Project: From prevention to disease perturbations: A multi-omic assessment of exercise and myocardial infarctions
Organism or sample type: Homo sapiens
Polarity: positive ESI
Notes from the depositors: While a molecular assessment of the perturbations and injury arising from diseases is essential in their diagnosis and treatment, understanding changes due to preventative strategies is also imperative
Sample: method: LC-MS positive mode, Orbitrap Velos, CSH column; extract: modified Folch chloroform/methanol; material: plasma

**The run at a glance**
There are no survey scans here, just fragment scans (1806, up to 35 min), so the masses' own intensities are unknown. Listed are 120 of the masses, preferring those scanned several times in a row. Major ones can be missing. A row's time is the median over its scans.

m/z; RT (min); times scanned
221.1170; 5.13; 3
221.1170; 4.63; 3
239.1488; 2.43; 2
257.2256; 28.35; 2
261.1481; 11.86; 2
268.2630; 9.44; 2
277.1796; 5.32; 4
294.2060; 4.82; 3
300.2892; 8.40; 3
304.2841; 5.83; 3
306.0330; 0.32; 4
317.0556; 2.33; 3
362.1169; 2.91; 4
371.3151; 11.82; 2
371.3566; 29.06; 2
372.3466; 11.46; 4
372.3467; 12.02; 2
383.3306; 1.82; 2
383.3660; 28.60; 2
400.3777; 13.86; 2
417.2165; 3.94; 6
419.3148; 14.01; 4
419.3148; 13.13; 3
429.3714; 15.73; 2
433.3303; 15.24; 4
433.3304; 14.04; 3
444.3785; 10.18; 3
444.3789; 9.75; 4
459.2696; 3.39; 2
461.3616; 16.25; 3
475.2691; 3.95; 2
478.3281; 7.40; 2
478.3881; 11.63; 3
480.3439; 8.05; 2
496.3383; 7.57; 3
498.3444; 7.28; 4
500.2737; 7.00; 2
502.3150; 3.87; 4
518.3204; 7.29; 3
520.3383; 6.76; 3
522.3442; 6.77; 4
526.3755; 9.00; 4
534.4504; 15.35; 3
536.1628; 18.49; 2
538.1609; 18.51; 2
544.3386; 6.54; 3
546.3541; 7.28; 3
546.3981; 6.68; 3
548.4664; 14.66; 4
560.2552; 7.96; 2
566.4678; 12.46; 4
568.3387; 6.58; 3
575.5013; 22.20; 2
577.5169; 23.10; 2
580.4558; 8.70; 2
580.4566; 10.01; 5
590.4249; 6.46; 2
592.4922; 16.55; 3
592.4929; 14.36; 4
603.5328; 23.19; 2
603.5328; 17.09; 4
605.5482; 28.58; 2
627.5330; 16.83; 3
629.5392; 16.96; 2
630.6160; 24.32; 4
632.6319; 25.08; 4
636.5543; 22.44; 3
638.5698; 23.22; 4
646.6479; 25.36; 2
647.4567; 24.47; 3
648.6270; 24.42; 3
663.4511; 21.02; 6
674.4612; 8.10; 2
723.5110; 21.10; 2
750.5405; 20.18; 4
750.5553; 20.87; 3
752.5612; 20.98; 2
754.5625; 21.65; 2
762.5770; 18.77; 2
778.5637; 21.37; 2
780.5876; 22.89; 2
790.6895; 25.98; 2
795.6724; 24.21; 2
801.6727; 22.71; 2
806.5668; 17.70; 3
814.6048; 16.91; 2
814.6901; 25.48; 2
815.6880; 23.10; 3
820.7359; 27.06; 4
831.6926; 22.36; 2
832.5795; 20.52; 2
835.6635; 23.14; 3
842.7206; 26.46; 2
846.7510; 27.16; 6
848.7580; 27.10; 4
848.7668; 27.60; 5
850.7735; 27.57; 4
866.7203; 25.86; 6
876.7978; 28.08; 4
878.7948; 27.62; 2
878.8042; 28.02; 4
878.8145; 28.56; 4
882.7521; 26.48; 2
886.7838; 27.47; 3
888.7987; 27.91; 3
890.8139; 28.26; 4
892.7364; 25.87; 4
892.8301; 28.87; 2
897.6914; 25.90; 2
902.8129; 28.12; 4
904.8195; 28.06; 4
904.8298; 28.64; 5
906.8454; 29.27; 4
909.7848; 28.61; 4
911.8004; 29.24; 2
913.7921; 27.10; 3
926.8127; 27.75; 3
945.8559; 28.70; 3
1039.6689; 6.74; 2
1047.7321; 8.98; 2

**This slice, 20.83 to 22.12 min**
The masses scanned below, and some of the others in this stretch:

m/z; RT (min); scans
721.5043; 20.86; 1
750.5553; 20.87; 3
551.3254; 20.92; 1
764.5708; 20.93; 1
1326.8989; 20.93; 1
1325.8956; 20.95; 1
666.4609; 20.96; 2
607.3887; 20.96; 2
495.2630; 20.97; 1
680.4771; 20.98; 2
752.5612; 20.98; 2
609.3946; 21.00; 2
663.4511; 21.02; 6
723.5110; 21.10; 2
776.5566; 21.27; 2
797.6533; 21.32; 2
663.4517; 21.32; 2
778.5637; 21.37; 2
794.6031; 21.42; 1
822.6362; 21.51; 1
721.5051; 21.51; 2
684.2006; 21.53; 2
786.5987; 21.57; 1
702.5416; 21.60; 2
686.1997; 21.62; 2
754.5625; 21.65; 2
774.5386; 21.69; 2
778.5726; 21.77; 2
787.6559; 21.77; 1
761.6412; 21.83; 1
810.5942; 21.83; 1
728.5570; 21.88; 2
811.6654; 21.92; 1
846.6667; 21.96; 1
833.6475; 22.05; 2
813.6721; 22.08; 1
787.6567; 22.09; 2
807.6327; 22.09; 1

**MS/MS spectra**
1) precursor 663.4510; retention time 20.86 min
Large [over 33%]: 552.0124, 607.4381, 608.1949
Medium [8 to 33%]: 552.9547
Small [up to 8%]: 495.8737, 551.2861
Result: The ion is C42H64O4P+. This scan alone may not settle the call. Much of the strong signal is not assigned to this ion.

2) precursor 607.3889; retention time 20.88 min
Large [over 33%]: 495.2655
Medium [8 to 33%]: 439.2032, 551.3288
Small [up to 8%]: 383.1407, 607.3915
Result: C38H56O4P+; most likely C38H55O4P as [M+H]+. No structure assigned. Estimated probability 0.88. Class: Organic phosphoric acids and derivatives.
Chance of each structure for C38H55O4P [M+H]+: CC(C)(C)c1ccc(OP(=O)(Oc2ccc(C(C)(C)C)cc2C(C)(C)C)Oc2ccc(C(C)(C)C)cc2C(C)(C)C)cc1 (in silico) (0.16) | (2-tert-butylphenyl) bis(2,4-ditert-butylphenyl) phosphate, CC(C)(C)c1ccc(OP(=O)(Oc2ccccc2C(C)(C)C)Oc2ccc(C(C)(C)C)cc2C(C)(C)C)c(C(C)(C)C)c1 (0.04) | other (0.80)
Assigned peaks: 439.2032 C26H32O4P+ | 495.2655 C30H40O4P+ | 551.3288 C34H48O4P+ (C4H8 lost) | 607.3915 C38H56O4P+ precursor

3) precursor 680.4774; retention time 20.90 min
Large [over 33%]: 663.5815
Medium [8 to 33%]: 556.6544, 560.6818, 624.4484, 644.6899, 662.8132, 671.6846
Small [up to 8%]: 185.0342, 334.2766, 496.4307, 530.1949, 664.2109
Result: Tentative composition C42H67NO4P+. This ion alone may not settle the call. Much of the strong signal is not assigned to this ion.

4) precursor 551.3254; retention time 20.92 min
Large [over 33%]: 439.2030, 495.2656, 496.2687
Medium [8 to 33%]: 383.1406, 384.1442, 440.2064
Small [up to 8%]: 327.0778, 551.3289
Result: C34H48O4P+; most likely C34H47O4P as [M+H]+. No structure assigned. Estimated probability 0.72.
Chance of each structure for C34H47O4P [M+H]+: bis(2,4-ditert-butylphenyl) phenyl phosphate, CC(C)(C)c1ccc(OP(=O)(Oc2ccccc2)Oc2ccc(C(C)(C)C)cc2C(C)(C)C)c(C(C)(C)C)c1 (0.28) | CC(C)(C)c1ccc(OP(=O)(Oc2ccc(C(C)(C)C)cc2)Oc2ccc(C(C)(C)C)cc2C(C)(C)C)cc1 (in silico) (0.03) | other (0.69)
Assigned peaks: 327.0778 C18H16O4P+ | 383.1406 C22H24O4P+ | 439.2030 C26H32O4P+ | 495.2656 C30H40O4P+ (C4H8 lost) | 551.3289 C34H48O4P+ precursor

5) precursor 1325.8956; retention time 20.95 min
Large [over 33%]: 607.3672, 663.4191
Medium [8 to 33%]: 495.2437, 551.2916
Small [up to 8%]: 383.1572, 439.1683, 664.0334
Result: The ion is C84H127O8P2+. This ion alone may not settle the call. Much of the strong signal is not assigned to this ion.

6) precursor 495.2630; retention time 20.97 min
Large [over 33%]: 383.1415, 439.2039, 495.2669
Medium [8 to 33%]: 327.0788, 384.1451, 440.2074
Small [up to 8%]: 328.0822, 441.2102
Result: The ion is C30H40O4P+. Estimated probability 1.00. Class: Organic phosphoric acids and derivatives.
Assigned peaks: 327.0788 C18H16O4P+ | 383.1415 C22H24O4P+ | 439.2039 C26H32O4P+ (C4H8 lost) | 495.2669 C30H40O4P+ precursor

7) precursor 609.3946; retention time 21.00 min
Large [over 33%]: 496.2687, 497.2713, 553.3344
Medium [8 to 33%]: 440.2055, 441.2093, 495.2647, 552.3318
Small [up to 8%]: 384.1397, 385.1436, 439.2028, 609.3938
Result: Tentative composition C38H56O4P+. What was isolated is the M+2 isotope of that ion.

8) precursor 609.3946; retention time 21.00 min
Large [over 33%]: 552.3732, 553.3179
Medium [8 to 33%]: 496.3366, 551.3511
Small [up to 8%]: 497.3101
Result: Tentative composition C38H56O4P+. What was isolated is the M+2 isotope of that ion. Estimated probability 0.54.

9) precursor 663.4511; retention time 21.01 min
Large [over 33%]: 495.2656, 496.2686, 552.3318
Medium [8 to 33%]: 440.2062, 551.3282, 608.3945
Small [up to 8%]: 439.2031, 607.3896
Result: [M+H]+ of C42H63O4P, probably Tris(2,4-di-tert-butylphenyl)phosphate, CC(C)(C)c1ccc(OP(=O)(Oc2ccc(C(C)(C)C)cc2C(C)(C)C)Oc2ccc(C(C)(C)C)cc2C(C)(C)C)c(C(C)(C)C)c1.

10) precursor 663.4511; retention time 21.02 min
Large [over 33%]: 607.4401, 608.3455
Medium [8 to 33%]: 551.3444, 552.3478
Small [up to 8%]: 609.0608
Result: The ion is C42H64O4P+. This scan alone may not settle the call. Much of the strong signal is not assigned to this ion.

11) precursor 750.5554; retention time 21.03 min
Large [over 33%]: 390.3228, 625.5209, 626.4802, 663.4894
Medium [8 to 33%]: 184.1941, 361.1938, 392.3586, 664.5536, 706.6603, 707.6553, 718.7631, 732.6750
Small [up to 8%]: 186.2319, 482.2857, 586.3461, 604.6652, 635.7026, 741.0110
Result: Formula candidates: C49H72N3O3+, score 0.08.

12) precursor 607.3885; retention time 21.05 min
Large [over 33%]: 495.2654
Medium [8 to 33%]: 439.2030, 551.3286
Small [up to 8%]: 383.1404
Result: C38H56O4P+; most likely C38H55O4P as [M+H]+. No structure assigned. Estimated probability 0.88. Class: Organic phosphoric acids and derivatives.
Chance of each structure for C38H55O4P [M+H]+: CC(C)(C)c1ccc(OP(=O)(Oc2ccc(C(C)(C)C)cc2C(C)(C)C)Oc2ccc(C(C)(C)C)cc2C(C)(C)C)cc1 (in silico) (0.16) | (2-tert-butylphenyl) bis(2,4-ditert-butylphenyl) phosphate, CC(C)(C)c1ccc(OP(=O)(Oc2ccccc2C(C)(C)C)Oc2ccc(C(C)(C)C)cc2C(C)(C)C)c(C(C)(C)C)c1 (0.04) | other (0.80)
Assigned peaks: 439.2030 C26H32O4P+ | 495.2654 C30H40O4P+ | 551.3286 C34H48O4P+ (C4H8 lost)

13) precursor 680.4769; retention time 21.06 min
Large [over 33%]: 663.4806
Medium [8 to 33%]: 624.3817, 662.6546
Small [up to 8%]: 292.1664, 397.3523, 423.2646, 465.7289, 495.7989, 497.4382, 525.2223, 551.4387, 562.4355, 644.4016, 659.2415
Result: Tentative composition C42H67NO4P+. This ion alone may not settle the call.

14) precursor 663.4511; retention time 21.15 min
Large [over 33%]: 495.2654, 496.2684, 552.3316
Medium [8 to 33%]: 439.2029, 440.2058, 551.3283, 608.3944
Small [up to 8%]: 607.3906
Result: [M+H]+ of C42H63O4P, probably Tris(2,4-di-tert-butylphenyl)phosphate, CC(C)(C)c1ccc(OP(=O)(Oc2ccc(C(C)(C)C)cc2C(C)(C)C)Oc2ccc(C(C)(C)C)cc2C(C)(C)C)c(C(C)(C)C)c1.

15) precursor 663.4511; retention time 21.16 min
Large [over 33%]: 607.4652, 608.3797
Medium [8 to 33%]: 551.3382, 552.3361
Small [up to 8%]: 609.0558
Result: The ion is C42H64O4P+. This scan alone may not settle the call. Much of the strong signal is not assigned to this ion.

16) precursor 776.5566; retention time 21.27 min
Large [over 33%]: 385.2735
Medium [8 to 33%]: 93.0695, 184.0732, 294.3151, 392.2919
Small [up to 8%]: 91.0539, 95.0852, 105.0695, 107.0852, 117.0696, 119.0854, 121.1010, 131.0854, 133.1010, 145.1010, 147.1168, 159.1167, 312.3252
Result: The ion is C45H79NO7P+. Estimated probability 1.00. Class: Glycerophospholipids.
Assigned peaks: 91.0539 C7H7+ | 93.0695 C7H9+ | 95.0852 C7H11+ | 105.0695 C8H9+ | 107.0852 C8H11+ | 119.0854 C9H11+ | 131.0854 C10H11+ | 133.1010 C10H13+ | 145.1010 C11H13+ | 184.0732 C5H15NO4P+ | 294.3151 C20H40N+ | 385.2735 C25H37O3+ | 392.2919 C20H43NO4P+

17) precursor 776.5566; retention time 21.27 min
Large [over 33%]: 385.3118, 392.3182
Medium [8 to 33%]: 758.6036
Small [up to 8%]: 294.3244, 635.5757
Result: Probably PE 40:5, C45H80NO8P, as [M+H-H2O]+. Estimated probability 0.72.

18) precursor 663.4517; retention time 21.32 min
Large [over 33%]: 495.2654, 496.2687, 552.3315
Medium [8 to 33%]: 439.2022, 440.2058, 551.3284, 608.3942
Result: The ion is C42H64O4P+. This scan alone may not settle the call.

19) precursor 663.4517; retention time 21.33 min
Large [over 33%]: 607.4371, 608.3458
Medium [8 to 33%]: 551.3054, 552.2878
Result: The ion is C42H64O4P+. This scan alone may not settle the call. Much of the strong signal is not assigned to this ion.

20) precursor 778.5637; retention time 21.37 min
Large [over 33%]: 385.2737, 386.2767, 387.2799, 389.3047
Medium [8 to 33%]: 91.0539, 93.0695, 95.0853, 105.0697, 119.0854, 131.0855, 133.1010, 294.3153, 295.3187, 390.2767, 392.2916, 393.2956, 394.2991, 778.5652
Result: Tentative composition C45H79NO7P+. What was isolated is the M+2 isotope of that ion. Estimated probability 0.62.

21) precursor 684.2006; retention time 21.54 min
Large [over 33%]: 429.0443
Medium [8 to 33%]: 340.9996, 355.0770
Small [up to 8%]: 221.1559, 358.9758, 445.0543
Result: Likely siloxane background ion. This scan alone may not settle the call. Estimated probability 0.93.

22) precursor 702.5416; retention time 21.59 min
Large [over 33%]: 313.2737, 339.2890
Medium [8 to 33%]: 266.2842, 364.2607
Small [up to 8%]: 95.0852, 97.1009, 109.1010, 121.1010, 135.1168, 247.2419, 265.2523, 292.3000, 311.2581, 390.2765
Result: C39H77NO7P+; most likely C39H76NO7P as [M+H]+. No structure assigned. Estimated probability 0.98. Class: Glycerophospholipids.
Assigned peaks: 95.0852 C7H11+ | 266.2842 C18H36N+ | 311.2581 C19H35O3+ | 313.2737 C19H37O3+ | 339.2890 C21H39O3+ | 364.2607 C18H39NO4P+ | 390.2765 C20H41NO4P+

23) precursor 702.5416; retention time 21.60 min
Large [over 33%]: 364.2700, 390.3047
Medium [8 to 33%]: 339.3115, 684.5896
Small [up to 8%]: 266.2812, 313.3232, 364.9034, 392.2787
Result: The ion is C39H77NO7P+. This scan alone may not settle the call.

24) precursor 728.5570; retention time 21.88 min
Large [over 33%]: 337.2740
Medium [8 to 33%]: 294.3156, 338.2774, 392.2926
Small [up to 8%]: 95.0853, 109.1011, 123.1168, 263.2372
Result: The ion is C41H79NO7P+. Estimated probability 1.00. Class: Glycerophospholipids.
Assigned peaks: 95.0853 C7H11+ | 294.3156 C20H40N+ | 337.2740 C21H37O3+ | 392.2926 C20H43NO4P+

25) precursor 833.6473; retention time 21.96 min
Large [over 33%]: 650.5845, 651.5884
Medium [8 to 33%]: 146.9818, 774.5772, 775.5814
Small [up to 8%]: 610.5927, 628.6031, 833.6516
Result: C47H91N2NaO6P+; most likely C47H91N2O6P as [M+Na]+. No structure assigned. Estimated probability 1.00. Class: Sphingolipids.
Assigned peaks: 146.9818 C2H5NaO4P+ | 774.5772 C44H82NNaO6P+ (C3H9N lost) | 833.6516 C47H91N2NaO6P+ precursor

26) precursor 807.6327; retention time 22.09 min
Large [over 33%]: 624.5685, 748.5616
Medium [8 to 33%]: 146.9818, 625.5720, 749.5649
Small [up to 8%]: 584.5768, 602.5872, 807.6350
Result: [M+Na]+ of SM 40:2;O2, C45H89N2O6P. Estimated probability 0.93.
Assigned peaks: 146.9818 C2H5NaO4P+ | 748.5616 C42H80NNaO6P+ (C3H9N lost) | 807.6350 C45H89N2NaO6P+ precursor

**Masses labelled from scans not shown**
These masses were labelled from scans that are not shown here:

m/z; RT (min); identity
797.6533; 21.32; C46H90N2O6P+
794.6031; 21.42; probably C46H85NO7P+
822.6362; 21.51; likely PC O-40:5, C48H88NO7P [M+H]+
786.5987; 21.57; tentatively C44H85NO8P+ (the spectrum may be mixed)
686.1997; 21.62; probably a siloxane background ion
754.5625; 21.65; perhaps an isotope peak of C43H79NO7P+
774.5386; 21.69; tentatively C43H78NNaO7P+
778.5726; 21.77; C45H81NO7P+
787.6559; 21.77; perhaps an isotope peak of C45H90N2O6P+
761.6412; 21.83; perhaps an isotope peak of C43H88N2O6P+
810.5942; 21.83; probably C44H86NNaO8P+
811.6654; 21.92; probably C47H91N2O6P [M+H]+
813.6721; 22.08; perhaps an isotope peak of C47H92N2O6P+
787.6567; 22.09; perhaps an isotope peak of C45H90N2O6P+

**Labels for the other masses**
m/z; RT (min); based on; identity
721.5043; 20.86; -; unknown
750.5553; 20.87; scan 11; unknown
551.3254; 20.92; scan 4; probably C34H47O4P [M+H]+
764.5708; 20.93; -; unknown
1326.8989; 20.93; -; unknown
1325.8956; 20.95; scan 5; probably C84H127O8P2+ (the spectrum may be mixed)
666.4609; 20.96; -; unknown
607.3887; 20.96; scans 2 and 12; probably C38H55O4P [M+H]+
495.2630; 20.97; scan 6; C30H40O4P+
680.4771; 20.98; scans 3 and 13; tentatively C42H67NO4P+ (the spectrum may be mixed)
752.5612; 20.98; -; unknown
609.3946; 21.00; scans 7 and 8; perhaps an isotope peak of C38H56O4P+
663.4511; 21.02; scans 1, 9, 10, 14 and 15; likely Tris(2,4-di-tert-butylphenyl)phosphate, C42H63O4P [M+H]+, usually a lab contaminant
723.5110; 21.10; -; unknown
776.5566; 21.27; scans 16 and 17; likely PE 40:5, C45H80NO8P [M+H-H2O]+
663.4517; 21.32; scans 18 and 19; probably C42H64O4P+
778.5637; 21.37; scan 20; perhaps an isotope peak of C45H79NO7P+
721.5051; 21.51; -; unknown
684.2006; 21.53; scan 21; probably a siloxane background ion
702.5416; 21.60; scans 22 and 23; probably C39H76NO7P [M+H]+
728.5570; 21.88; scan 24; C41H79NO7P+
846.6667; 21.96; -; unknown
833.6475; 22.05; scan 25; probably C47H91N2O6P [M+Na]+
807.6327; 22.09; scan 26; SM 40:2;O2, C45H89N2O6P [M+Na]+